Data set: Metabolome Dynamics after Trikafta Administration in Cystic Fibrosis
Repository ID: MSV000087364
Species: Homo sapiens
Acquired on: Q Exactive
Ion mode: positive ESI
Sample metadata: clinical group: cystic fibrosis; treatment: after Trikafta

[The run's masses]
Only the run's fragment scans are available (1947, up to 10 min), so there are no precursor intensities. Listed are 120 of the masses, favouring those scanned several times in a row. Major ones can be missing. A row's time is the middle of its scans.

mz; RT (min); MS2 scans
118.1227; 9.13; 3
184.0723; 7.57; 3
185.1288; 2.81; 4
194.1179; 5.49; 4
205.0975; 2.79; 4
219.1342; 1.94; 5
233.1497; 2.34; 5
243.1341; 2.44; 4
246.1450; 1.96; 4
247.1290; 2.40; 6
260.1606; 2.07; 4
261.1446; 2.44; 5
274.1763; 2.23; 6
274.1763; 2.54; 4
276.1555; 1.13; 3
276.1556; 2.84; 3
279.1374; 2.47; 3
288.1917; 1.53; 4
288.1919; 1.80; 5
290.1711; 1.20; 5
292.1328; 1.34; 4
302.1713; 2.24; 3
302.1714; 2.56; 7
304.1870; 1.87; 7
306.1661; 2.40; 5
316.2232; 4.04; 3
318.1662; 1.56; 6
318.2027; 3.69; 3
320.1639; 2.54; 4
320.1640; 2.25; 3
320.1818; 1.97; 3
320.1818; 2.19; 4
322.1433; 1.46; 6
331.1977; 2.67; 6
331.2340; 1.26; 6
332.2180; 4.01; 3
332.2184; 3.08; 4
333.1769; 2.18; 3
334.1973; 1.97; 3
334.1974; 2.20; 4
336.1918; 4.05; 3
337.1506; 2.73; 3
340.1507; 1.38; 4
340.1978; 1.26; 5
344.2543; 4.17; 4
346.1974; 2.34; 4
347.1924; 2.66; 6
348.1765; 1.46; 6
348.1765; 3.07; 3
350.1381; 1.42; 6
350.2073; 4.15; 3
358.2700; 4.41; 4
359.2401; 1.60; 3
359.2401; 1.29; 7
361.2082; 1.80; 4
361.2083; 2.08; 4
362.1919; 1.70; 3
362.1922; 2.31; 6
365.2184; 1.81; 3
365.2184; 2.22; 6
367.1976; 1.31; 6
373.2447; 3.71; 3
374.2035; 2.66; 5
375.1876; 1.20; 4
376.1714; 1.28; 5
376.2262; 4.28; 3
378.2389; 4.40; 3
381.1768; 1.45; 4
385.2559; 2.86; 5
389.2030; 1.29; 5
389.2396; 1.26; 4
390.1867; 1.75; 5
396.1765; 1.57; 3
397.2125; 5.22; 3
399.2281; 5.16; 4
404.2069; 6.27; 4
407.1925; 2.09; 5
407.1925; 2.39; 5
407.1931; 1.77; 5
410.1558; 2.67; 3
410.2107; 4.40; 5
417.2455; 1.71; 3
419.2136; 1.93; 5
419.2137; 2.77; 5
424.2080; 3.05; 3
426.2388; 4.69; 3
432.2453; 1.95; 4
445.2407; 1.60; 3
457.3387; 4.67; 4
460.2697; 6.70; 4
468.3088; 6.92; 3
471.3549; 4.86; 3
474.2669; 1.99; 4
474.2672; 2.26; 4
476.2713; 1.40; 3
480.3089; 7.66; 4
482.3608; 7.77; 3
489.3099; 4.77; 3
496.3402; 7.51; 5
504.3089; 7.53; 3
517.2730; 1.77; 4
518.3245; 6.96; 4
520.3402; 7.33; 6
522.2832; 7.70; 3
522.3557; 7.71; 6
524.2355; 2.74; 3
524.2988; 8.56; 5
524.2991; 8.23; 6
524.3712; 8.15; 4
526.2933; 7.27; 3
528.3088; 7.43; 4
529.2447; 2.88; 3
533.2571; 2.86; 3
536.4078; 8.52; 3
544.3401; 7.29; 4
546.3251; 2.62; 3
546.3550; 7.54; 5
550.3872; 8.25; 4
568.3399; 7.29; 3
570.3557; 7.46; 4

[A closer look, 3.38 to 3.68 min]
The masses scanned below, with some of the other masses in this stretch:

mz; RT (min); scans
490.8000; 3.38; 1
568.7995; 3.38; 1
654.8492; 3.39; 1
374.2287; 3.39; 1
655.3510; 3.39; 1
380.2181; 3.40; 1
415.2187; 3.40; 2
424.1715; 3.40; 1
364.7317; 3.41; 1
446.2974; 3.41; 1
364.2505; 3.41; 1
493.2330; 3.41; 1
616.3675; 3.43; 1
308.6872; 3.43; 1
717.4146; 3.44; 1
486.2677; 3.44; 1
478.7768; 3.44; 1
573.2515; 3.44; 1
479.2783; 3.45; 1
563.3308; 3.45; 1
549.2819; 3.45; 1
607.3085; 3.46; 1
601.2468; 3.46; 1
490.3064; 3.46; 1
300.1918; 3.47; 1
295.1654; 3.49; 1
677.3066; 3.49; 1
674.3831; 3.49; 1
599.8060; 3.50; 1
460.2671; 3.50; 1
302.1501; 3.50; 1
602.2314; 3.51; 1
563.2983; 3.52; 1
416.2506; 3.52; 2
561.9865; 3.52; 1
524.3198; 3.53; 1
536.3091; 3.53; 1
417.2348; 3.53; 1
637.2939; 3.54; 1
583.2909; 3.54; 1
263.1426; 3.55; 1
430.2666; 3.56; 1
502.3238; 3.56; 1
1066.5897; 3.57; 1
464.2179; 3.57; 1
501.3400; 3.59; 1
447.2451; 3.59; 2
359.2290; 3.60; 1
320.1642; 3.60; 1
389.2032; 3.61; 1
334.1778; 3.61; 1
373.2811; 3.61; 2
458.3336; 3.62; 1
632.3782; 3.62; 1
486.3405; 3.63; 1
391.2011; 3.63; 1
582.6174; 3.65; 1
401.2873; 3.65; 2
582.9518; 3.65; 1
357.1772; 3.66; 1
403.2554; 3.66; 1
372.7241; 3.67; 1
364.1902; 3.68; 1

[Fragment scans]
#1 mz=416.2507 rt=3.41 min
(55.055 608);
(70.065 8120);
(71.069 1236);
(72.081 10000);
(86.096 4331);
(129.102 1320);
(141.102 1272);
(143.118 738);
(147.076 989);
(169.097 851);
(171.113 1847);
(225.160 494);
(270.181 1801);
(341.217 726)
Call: Likely formula C18H33N5O6 ([M+H]+, ion C18H34N5O6+).
Peaks: 341.217 C16H29N4O4+ (loss of C2H5NO2); 270.181 C13H24N3O3+; 225.160 C12H21N2O2+; 171.113 C8H15N2O2+; 169.097 C8H13N2O2+; 147.076 C5H11N2O3+; 143.118 C7H15N2O+; 141.102 C7H13N2O+; 129.102 C6H13N2O+; 86.096 C5H12N+; 72.081 C4H10N+; 70.065 C4H8N+; 55.055 C4H7+

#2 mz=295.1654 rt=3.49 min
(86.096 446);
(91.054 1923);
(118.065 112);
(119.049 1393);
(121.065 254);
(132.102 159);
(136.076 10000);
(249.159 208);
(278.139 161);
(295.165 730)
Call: H-Tyr-Leu-OH, CC(C)CC(NC(=O)C(N)Cc1ccc(O)cc1)C(=O)O or a close isomer (C15H22N2O4, [M+H]+). Class: Carboxylic acids and derivatives.
Chance of each structure for C15H22N2O4 [M+H]+: H-Tyr-Leu-OH, CC(C)CC(NC(=O)C(N)Cc1ccc(O)cc1)C(=O)O, p=40%; H-Tyr-Ile-OH, CCC(C)C(NC(=O)C(N)Cc1ccc(O)cc1)C(=O)O, p=9%; none of these, p=51%
Peaks: 295.165 precursor; 136.076 C8H10NO+; 119.049 C8H7O+; 91.054 C7H7+; 86.096 C5H12N+

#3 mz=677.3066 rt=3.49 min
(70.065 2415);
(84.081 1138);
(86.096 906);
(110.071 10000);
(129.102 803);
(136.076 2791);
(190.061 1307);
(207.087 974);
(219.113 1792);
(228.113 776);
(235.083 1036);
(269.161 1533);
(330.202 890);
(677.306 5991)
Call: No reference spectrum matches. Candidate ion formulas, none certain: C32H46ClN6O8+, score 0.17. Small ions: 136.076 C8H10NO+, 129.102 C6H13N2O+, 110.071 C5H8N3+, 86.096 C5H12N+, 84.081 C5H10N+, 70.065 C4H8N+.

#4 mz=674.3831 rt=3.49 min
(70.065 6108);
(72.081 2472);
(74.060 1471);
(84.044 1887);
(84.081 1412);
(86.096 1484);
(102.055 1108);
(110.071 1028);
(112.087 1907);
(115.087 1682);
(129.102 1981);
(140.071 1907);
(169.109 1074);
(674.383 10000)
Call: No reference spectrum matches. Candidate ion formulas, none certain: C27H56N5O14+, score 0.37. Small ions: 169.109 C7H13N4O+, 140.071 C7H10NO2+, 129.102 C6H13N2O+, 115.087 C5H11N2O+, 112.087 C5H10N3+, 110.071 C5H8N3+, 102.055 C4H8NO2+, 86.096 C5H12N+, 84.081 C5H10N+, 84.044 C4H6NO+, 74.060 C3H8NO+, 72.081 C4H10N+, 70.065 C4H8N+.

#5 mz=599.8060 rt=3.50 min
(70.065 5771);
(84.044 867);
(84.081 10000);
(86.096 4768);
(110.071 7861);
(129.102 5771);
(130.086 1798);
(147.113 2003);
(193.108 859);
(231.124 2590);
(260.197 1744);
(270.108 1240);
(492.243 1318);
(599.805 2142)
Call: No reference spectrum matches. Formula: undetermined. Small ions: 147.113 C6H15N2O2+, 130.086 C6H12NO2+, 129.102 C6H13N2O+, 110.071 C5H8N3+, 86.096 C5H12N+, 84.081 C5H10N+, 84.044 C4H6NO+, 70.065 C4H8N+.

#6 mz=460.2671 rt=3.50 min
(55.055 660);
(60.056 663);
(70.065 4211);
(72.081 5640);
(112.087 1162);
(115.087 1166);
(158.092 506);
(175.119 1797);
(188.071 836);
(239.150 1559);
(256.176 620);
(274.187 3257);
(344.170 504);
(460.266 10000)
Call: Best ion formula, uncertain: C22H34N7O4+.
Chance of each structure for C22H33N7O4 [M+H]+: CC(C)C(N)C(=O)NC(Cc1c[nH]c2ccccc12)C(=O)NC(CCCN=C(N)N)C(=O)O, p=20%; tryptophylvalylarginine, CC(C)C(NC(=O)C(N)Cc1c[nH]c2ccccc12)C(=O)NC(CCCN=C(N)N)C(=O)O, p=12%; CC(C)C(N)C(=O)NC(CCCN=C(N)N)C(=O)NC(Cc1c[nH]c2ccccc12)C(=O)O, p=8%; CC(C)C(NC(=O)C(N)CCCN=C(N)N)C(=O)NC(Cc1c[nH]c2ccccc12)C(=O)O, p=5%; none of these, p=55%
Peaks: 460.266 precursor; 274.187 C11H24N5O3+; 256.176 C11H22N5O2+; 239.150 C11H19N4O2+; 188.071 C11H10NO2+; 175.119 C6H15N4O2+; 158.092 C6H12N3O2+; 115.087 C5H11N2O+; 112.087 C5H10N3+; 72.081 C4H10N+; 70.065 C4H8N+; 55.055 C4H7+

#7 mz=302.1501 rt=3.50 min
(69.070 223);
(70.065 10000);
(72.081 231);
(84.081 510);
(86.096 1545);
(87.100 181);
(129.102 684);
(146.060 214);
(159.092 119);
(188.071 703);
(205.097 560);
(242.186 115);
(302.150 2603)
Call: [M+H]+ of C16H19N3O3; a weak lead is prolyltryptophan, O=C(O)C(Cc1c[nH]c2ccccc12)NC(=O)C1CCCN1 or something close to it. Class: Carboxylic acids and derivatives.
Peaks: 302.150 precursor; 205.097 C11H13N2O2+ (loss of C5H7NO); 188.071 C11H10NO2+; 129.102 C6H13N2O+; 86.096 C5H12N+; 84.081 C5H10N+; 70.065 C4H8N+

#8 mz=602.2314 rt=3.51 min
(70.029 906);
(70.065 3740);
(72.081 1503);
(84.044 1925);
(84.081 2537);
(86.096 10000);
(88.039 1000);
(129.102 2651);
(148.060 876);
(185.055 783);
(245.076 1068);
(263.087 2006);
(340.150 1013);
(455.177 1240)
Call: Likely formula C24H35N5O13 ([M+H]+, ion C24H36N5O13+). Class: Polypeptides.
Peaks: 340.150 C15H22N3O6+; 263.087 C9H15N2O7+; 245.076 C9H13N2O6+; 185.055 C7H9N2O4+; 148.060 C5H10NO4+; 129.102 C6H13N2O+; 88.039 C3H6NO2+; 86.096 C5H12N+; 84.081 C5H10N+; 84.044 C4H6NO+; 72.081 C4H10N+; 70.065 C4H8N+; 70.029 C3H4NO+

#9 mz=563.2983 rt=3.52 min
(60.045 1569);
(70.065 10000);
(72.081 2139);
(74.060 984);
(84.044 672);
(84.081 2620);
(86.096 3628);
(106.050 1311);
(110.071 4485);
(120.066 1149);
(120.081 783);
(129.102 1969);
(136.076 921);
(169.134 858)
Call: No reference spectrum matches. Candidate ion formulas, none certain: C30H39N6O5+, score 0.16. Small ions: 169.134 C9H17N2O+, 136.076 C8H10NO+, 129.102 C6H13N2O+, 120.081 C8H10N+, 120.066 C4H10NO3+, 110.071 C5H8N3+, 106.050 C3H8NO3+, 86.096 C5H12N+, 84.081 C5H10N+, 84.044 C4H6NO+, 74.060 C3H8NO+, 72.081 C4H10N+, 70.065 C4H8N+, 60.045 C2H6NO+.

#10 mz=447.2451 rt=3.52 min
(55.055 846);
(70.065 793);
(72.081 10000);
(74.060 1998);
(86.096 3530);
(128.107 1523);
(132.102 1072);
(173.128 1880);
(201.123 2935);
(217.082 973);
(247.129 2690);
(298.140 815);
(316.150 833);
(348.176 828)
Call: Likely formula C19H34N4O8 ([M+H]+, ion C19H35N4O8+).
Peaks: 348.176 C14H26N3O7+ (loss of C5H9NO); 316.150 C13H22N3O6+; 298.140 C13H20N3O5+; 247.129 C10H19N2O5+; 217.082 C8H13N2O5+; 201.123 C9H17N2O3+; 173.128 C8H17N2O2+; 132.102 C6H14NO2+; 128.107 C7H14NO+; 86.096 C5H12N+; 74.060 C3H8NO+; 72.081 C4H10N+; 70.065 C4H8N+; 55.055 C4H7+

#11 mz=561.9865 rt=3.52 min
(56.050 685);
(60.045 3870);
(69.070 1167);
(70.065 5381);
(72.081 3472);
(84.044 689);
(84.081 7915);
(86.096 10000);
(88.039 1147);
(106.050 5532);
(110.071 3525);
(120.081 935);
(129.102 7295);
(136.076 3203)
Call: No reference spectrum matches. Formula: undetermined. Small ions: 136.076 C8H10NO+, 129.102 C6H13N2O+, 120.081 C8H10N+, 110.071 C5H8N3+, 106.050 C3H8NO3+, 88.039 C3H6NO2+, 86.096 C5H12N+, 84.081 C5H10N+, 84.044 C4H6NO+, 72.081 C4H10N+, 70.065 C4H8N+, 69.070 C5H9+, 60.045 C2H6NO+, 56.050 C3H6N+.

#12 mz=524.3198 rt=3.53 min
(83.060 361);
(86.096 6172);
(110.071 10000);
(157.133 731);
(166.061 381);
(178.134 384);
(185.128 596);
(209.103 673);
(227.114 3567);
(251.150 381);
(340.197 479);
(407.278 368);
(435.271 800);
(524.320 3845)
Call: Likely formula C24H41N7O6 ([M+H]+, ion C24H42N7O6+).
Chance of each structure for C24H41N7O6 [M+H]+: CCC(C)C(N)C(=O)NC(Cc1cnc[nH]1)C(=O)NC(C)C(=O)NC(C(=O)NC(C)C(=O)O)C(C)CC (in silico), p=8%; CC(C)CC(N)C(=O)NC(C)C(=O)NC(Cc1cnc[nH]1)C(=O)NC(CC(C)C)C(=O)NC(C)C(=O)O (in silico), p=6%; none of these, p=86%
Peaks: 524.320 precursor; 435.271 C21H35N6O4+ (loss of C3H7NO2); 340.197 C15H26N5O4+; 227.114 C9H15N4O3+; 209.103 C9H13N4O2+; 185.128 C9H17N2O2+; 157.133 C8H17N2O+; 110.071 C5H8N3+; 86.096 C5H12N+

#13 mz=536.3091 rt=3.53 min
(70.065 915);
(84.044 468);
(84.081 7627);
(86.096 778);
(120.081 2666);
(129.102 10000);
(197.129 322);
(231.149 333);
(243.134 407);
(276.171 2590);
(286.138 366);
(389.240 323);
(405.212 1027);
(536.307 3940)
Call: Likely formula C26H41N5O7 ([M+H]+, ion C26H42N5O7+). Class: Polypeptides.
Chance of each structure for C26H41N5O7 [M+H]+: CC(C)CC(NC(=O)C(CCC(=O)O)NC(=O)C(CCCCN)NC(=O)C(N)Cc1ccccc1)C(=O)O (in silico), p=7%; CCC(C)C(NC(=O)C(CCC(=O)O)NC(=O)C(CCCCN)NC(=O)C(N)Cc1ccccc1)C(=O)O (in silico), p=3%; none of these, p=90%
Peaks: 536.307 precursor; 405.212 C20H29N4O5+; 276.171 C15H22N3O2+; 243.134 C11H19N2O4+; 129.102 C6H13N2O+; 120.081 C8H10N+; 86.096 C5H12N+; 84.081 C5H10N+; 84.044 C4H6NO+; 70.065 C4H8N+

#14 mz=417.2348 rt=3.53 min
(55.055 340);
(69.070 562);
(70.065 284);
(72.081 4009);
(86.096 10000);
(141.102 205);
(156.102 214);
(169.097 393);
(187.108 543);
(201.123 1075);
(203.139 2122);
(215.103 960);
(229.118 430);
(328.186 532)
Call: Likely formula C18H32N4O7 ([M+H]+, ion C18H33N4O7+). Class: Polypeptides.
Peaks: 328.186 C15H26N3O5+ (loss of C3H7NO2); 229.118 C10H17N2O4+; 215.103 C9H15N2O4+; 203.139 C9H19N2O3+; 201.123 C9H17N2O3+; 187.108 C8H15N2O3+; 86.096 C5H12N+; 72.081 C4H10N+; 69.070 C5H9+

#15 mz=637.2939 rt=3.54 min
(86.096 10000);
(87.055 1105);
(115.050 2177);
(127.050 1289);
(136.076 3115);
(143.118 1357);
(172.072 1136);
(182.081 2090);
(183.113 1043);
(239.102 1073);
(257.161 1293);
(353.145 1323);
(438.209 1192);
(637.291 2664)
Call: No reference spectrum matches. Candidate ion formulas, none certain: C26H45N4O14+, score 0.45. Small ions: 172.072 C6H10N3O3+, 143.118 C7H15N2O+, 136.076 C8H10NO+, 127.050 C5H7N2O2+, 115.050 C4H7N2O2+, 87.055 C3H7N2O+, 86.096 C5H12N+.

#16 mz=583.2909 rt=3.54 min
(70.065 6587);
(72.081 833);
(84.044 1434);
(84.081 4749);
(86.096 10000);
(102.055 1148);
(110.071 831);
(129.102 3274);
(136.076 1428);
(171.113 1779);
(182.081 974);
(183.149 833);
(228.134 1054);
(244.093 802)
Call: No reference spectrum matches. Candidate ion formulas, none certain: C26H43N6O7S+, score 0.08. Small ions: 171.113 C8H15N2O2+, 136.076 C8H10NO+, 129.102 C6H13N2O+, 110.071 C5H8N3+, 102.055 C4H8NO2+, 86.096 C5H12N+, 84.081 C5H10N+, 84.044 C4H6NO+, 72.081 C4H10N+, 70.065 C4H8N+.

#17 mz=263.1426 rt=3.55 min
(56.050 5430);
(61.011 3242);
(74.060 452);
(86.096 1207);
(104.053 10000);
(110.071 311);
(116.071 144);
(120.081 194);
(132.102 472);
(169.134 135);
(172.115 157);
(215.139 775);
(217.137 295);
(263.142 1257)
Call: Likely formula C11H22N2O3S ([M+H]+, ion C11H23N2O3S+). Class: Carboxylic acids and derivatives.
Chance of each structure for C11H22N2O3S [M+H]+: methionylisoleucine, CCC(C)C(NC(=O)C(N)CCSC)C(=O)O, p=42%; Met-Leu, CSCCC(N)C(=O)NC(CC(C)C)C(=O)O, p=17%; none of these, p=41%
Peaks: 263.142 precursor; 215.139 C10H19N2O3+ (loss of CH4S); 132.102 C6H14NO2+; 104.053 C4H10NS+; 86.096 C5H12N+; 74.060 C3H8NO+; 61.011 C2H5S+; 56.050 C3H6N+

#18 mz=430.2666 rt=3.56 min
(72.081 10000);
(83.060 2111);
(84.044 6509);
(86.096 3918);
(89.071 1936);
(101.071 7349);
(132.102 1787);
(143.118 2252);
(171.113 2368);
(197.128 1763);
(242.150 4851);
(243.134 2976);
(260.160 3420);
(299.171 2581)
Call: Likely formula C19H35N5O6 ([M+H]+, ion C19H36N5O6+).
Peaks: 299.171 C13H23N4O4+; 260.160 C11H22N3O4+; 243.134 C11H19N2O4+; 242.150 C11H20N3O3+; 197.128 C10H17N2O2+; 171.113 C8H15N2O2+; 143.118 C7H15N2O+; 132.102 C6H14NO2+; 101.071 C4H9N2O+; 89.071 C3H9N2O+; 86.096 C5H12N+; 84.044 C4H6NO+; 83.060 C4H7N2+; 72.081 C4H10N+

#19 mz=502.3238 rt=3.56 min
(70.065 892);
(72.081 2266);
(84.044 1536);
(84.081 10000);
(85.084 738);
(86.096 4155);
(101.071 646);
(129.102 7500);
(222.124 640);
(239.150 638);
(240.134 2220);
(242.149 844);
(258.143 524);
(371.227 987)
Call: Likely formula C23H43N5O7 ([M+H]+, ion C23H44N5O7+).
Peaks: 242.149 C11H20N3O3+; 240.134 C11H18N3O3+; 222.124 C11H16N3O2+; 129.102 C6H13N2O+; 101.071 C4H9N2O+; 86.096 C5H12N+; 84.081 C5H10N+; 84.044 C4H6NO+; 72.081 C4H10N+; 70.065 C4H8N+

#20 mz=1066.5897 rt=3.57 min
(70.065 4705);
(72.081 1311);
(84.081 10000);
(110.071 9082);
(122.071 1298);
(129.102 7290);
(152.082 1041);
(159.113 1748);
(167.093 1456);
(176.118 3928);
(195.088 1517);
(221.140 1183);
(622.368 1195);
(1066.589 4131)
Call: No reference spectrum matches. Formula: undetermined. Small ions: 167.093 C7H11N4O+, 159.113 C7H15N2O2+, 152.082 C7H10N3O+, 129.102 C6H13N2O+, 122.071 C6H8N3+, 110.071 C5H8N3+, 84.081 C5H10N+, 72.081 C4H10N+, 70.065 C4H8N+.

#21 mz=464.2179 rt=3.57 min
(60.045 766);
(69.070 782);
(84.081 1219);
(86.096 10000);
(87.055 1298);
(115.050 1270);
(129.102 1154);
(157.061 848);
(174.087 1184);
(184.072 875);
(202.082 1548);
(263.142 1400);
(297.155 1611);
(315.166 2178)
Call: Likely formula C18H33N5O7S ([M+H]+, ion C18H34N5O7S+). Class: Polypeptides.
Chance of each structure for C18H33N5O7S [M+H]+: CCC(C)C(NC(=O)C(CO)NC(=O)C(N)CC(N)=O)C(=O)NC(CCSC)C(=O)O (in silico), p=10%; CSCCC(NC(=O)C(CC(C)C)NC(=O)C(CO)NC(=O)C(N)CC(N)=O)C(=O)O (in silico), p=6%; none of these, p=84%
Peaks: 315.166 C13H23N4O5+; 297.155 C13H21N4O4+; 263.142 C11H23N2O3S+; 202.082 C7H12N3O4+; 184.072 C7H10N3O3+; 174.087 C6H12N3O3+; 157.061 C6H9N2O3+; 129.102 C6H13N2O+; 115.050 C4H7N2O2+; 87.055 C3H7N2O+; 86.096 C5H12N+; 84.081 C5H10N+; 69.070 C5H9+; 60.045 C2H6NO+

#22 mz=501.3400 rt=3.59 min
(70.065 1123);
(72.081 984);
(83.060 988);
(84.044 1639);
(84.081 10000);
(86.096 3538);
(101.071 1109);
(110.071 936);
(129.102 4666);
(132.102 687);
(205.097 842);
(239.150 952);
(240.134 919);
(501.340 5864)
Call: Likely formula C23H44N6O6 ([M+H]+, ion C23H45N6O6+).
Peaks: 501.340 precursor; 240.134 C11H18N3O3+; 239.150 C11H19N4O2+; 205.097 C11H13N2O2+; 132.102 C6H14NO2+; 129.102 C6H13N2O+; 110.071 C5H8N3+; 101.071 C4H9N2O+; 86.096 C5H12N+; 84.081 C5H10N+; 84.044 C4H6NO+; 83.060 C4H7N2+; 72.081 C4H10N+; 70.065 C4H8N+

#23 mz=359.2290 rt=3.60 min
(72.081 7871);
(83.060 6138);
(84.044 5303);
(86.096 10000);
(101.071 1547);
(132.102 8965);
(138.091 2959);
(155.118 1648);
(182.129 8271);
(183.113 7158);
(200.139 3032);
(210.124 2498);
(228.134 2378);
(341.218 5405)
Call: [M+H]+ of C16H30N4O5; a weak lead is Gln-Val-Leu, CC(C)CC(NC(=O)C(NC(=O)C(N)CCC(N)=O)C(C)C)C(=O)O or something close to it.
Chance of each structure for C16H30N4O5 [M+H]+: Gln-Val-Leu, CC(C)CC(NC(=O)C(NC(=O)C(N)CCC(N)=O)C(C)C)C(=O)O, p=26%; Gln-Val-Ile, CCC(C)C(NC(=O)C(NC(=O)C(N)CCC(N)=O)C(C)C)C(=O)O, p=7%; none of these, p=67%
Peaks: 341.218 C16H29N4O4+ (loss of H2O); 228.134 C10H18N3O3+; 210.124 C10H16N3O2+; 200.139 C9H18N3O2+; 183.113 C9H15N2O2+; 182.129 C9H16N3O+; 155.118 C8H15N2O+; 138.091 C8H12NO+; 132.102 C6H14NO2+; 101.071 C4H9N2O+; 86.096 C5H12N+; 84.044 C4H6NO+; 83.060 C4H7N2+; 72.081 C4H10N+

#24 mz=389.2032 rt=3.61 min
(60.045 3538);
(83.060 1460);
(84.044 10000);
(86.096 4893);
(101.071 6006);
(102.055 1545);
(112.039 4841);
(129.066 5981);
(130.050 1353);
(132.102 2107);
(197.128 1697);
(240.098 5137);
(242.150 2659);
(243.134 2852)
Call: Likely formula C16H28N4O7 ([M+H]+, ion C16H29N4O7+).
Peaks: 243.134 C11H19N2O4+; 242.150 C11H20N3O3+; 240.098 C10H14N3O4+; 197.128 C10H17N2O2+; 132.102 C6H14NO2+; 130.050 C5H8NO3+; 129.066 C5H9N2O2+; 112.039 C5H6NO2+; 102.055 C4H8NO2+; 101.071 C4H9N2O+; 86.096 C5H12N+; 84.044 C4H6NO+; 83.060 C4H7N2+; 60.045 C2H6NO+

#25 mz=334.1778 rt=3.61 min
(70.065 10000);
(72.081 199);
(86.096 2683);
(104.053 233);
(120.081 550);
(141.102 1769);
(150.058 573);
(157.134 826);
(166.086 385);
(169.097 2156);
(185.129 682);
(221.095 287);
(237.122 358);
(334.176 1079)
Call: Best ion formula, uncertain: C17H24N3O4+.
Peaks: 334.176 precursor; 185.129 C9H17N2O2+; 169.097 C8H13N2O2+; 157.134 C8H17N2O+; 141.102 C7H13N2O+; 120.081 C8H10N+; 86.096 C5H12N+; 70.065 C4H8N+

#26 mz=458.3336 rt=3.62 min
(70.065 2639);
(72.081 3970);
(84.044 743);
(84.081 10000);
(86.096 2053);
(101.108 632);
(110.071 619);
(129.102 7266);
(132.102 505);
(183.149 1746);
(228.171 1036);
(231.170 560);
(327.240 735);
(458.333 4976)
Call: Likely formula C22H43N5O5 ([M+H]+, ion C22H44N5O5+).
Peaks: 458.333 precursor; 327.240 C16H31N4O3+; 231.170 C11H23N2O3+; 228.171 C11H22N3O2+; 183.149 C10H19N2O+; 132.102 C6H14NO2+; 129.102 C6H13N2O+; 110.071 C5H8N3+; 101.108 C5H13N2+; 86.096 C5H12N+; 84.081 C5H10N+; 84.044 C4H6NO+; 72.081 C4H10N+; 70.065 C4H8N+

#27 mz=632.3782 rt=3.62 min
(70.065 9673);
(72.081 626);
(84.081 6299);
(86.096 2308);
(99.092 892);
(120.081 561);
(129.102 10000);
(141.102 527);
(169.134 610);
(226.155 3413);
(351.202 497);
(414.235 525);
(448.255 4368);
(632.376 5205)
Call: Best ion formula, uncertain: C31H50N7O7+. This ion alone may not settle the call.
Peaks: 632.376 precursor; 448.255 C22H34N5O5+; 414.235 C18H32N5O6+; 351.202 C17H27N4O4+; 226.155 C11H20N3O2+; 169.134 C9H17N2O+; 141.102 C7H13N2O+; 129.102 C6H13N2O+; 120.081 C8H10N+; 99.092 C5H11N2+; 86.096 C5H12N+; 84.081 C5H10N+; 72.081 C4H10N+; 70.065 C4H8N+

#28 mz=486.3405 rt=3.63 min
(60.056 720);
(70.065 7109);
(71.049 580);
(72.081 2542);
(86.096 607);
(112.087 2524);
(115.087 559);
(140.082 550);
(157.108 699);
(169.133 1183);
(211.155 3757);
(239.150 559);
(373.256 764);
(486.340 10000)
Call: Best ion formula, uncertain: C22H44N7O5+.
Peaks: 486.340 precursor; 373.256 C16H33N6O4+; 239.150 C11H19N4O2+; 211.155 C10H19N4O+; 169.133 C9H17N2O+; 157.108 C6H13N4O+; 140.082 C6H10N3O+; 115.087 C5H11N2O+; 112.087 C5H10N3+; 86.096 C5H12N+; 72.081 C4H10N+; 71.049 C4H7O+; 70.065 C4H8N+

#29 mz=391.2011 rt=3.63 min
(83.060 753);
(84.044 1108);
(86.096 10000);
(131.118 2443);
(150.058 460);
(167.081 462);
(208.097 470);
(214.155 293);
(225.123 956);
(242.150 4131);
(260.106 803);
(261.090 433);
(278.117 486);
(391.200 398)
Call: Likely formula C16H30N4O5S ([M+H]+, ion C16H31N4O5S+).
Chance of each structure for C16H30N4O5S [M+H]+: Ile-Gln-Met, CCC(C)C(N)C(=O)NC(CCC(N)=O)C(=O)NC(CCSC)C(=O)O, p=18%; Leu-Gln-Met, CSCCC(NC(=O)C(CCC(N)=O)NC(=O)C(N)CC(C)C)C(=O)O, p=5%; none of these, p=77%
Peaks: 391.200 precursor; 278.117 C10H20N3O4S+; 261.090 C10H17N2O4S+; 260.106 C10H18N3O3S+; 242.150 C11H20N3O3+; 225.123 C11H17N2O3+; 208.097 C11H14NO3+; 167.081 C8H11N2O2+; 150.058 C5H12NO2S+; 131.118 C6H15N2O+; 86.096 C5H12N+; 84.044 C4H6NO+; 83.060 C4H7N2+

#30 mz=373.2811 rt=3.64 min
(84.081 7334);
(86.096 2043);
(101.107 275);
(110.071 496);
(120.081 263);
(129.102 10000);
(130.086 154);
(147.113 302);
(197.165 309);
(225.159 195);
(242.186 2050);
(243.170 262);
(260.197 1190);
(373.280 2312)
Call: [M+H]+ of C18H36N4O4; a weak lead is Leu-Lys-Leu, CC(C)CC(N)C(=O)NC(CCCCN)C(=O)NC(CC(C)C)C(=O)O or something close to it. Class: Polypeptides.
Peaks: 373.280 precursor; 260.197 C12H26N3O3+; 242.186 C12H24N3O2+; 129.102 C6H13N2O+; 110.071 C5H8N3+; 86.096 C5H12N+; 84.081 C5H10N+

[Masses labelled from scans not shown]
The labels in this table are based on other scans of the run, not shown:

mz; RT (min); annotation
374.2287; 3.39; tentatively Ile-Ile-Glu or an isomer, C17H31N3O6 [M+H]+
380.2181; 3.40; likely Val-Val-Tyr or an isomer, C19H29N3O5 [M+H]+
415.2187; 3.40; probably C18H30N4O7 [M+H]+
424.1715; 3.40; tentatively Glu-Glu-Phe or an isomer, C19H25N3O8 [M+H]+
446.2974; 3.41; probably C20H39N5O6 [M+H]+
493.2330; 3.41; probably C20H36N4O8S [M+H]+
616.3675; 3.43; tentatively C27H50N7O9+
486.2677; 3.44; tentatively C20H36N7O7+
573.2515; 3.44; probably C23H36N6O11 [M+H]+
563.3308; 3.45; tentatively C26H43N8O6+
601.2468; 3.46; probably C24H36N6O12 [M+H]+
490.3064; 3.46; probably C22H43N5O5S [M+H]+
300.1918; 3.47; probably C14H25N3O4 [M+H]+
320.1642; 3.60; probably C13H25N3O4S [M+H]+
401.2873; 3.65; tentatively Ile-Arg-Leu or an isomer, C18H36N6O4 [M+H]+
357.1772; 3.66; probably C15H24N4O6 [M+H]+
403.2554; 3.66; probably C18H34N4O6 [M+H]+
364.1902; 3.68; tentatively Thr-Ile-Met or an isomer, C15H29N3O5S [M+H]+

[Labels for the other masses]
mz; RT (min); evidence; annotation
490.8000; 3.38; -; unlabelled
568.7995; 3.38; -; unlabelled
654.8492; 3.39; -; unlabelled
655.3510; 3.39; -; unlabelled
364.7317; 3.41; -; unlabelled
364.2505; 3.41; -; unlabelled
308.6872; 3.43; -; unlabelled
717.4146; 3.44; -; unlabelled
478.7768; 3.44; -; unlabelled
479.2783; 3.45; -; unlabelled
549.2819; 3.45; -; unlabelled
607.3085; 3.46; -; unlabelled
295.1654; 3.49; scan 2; H-Tyr-Leu-OH or an isomer, C15H22N2O4 [M+H]+
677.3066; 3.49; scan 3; unlabelled
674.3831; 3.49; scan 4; unlabelled
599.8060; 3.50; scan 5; unlabelled
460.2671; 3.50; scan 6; tentatively C22H34N7O4+
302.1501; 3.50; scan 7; tentatively prolyltryptophan or an isomer, C16H19N3O3 [M+H]+
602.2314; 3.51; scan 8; probably C24H35N5O13 [M+H]+
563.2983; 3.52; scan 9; unlabelled
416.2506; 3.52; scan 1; probably C18H33N5O6 [M+H]+
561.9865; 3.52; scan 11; unlabelled
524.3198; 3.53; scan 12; probably C24H41N7O6 [M+H]+
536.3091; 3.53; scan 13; probably C26H41N5O7 [M+H]+
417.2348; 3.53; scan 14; probably C18H32N4O7 [M+H]+
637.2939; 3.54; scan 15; unlabelled
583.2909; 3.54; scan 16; unlabelled
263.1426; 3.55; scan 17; probably C11H22N2O3S [M+H]+
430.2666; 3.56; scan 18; probably C19H35N5O6 [M+H]+
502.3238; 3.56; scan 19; probably C23H43N5O7 [M+H]+
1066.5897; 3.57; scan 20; unlabelled
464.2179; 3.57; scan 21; probably C18H33N5O7S [M+H]+
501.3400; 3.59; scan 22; probably C23H44N6O6 [M+H]+
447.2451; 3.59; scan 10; probably C19H34N4O8 [M+H]+
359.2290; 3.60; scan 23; tentatively Gln-Val-Leu or an isomer, C16H30N4O5 [M+H]+
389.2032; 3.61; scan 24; probably C16H28N4O7 [M+H]+
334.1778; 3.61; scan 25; tentatively C17H24N3O4+
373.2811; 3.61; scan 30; tentatively Leu-Lys-Leu or an isomer, C18H36N4O4 [M+H]+
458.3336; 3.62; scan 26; probably C22H43N5O5 [M+H]+
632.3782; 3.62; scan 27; tentatively C31H50N7O7+
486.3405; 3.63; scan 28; tentatively C22H44N7O5+
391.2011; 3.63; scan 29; probably C16H30N4O5S [M+H]+
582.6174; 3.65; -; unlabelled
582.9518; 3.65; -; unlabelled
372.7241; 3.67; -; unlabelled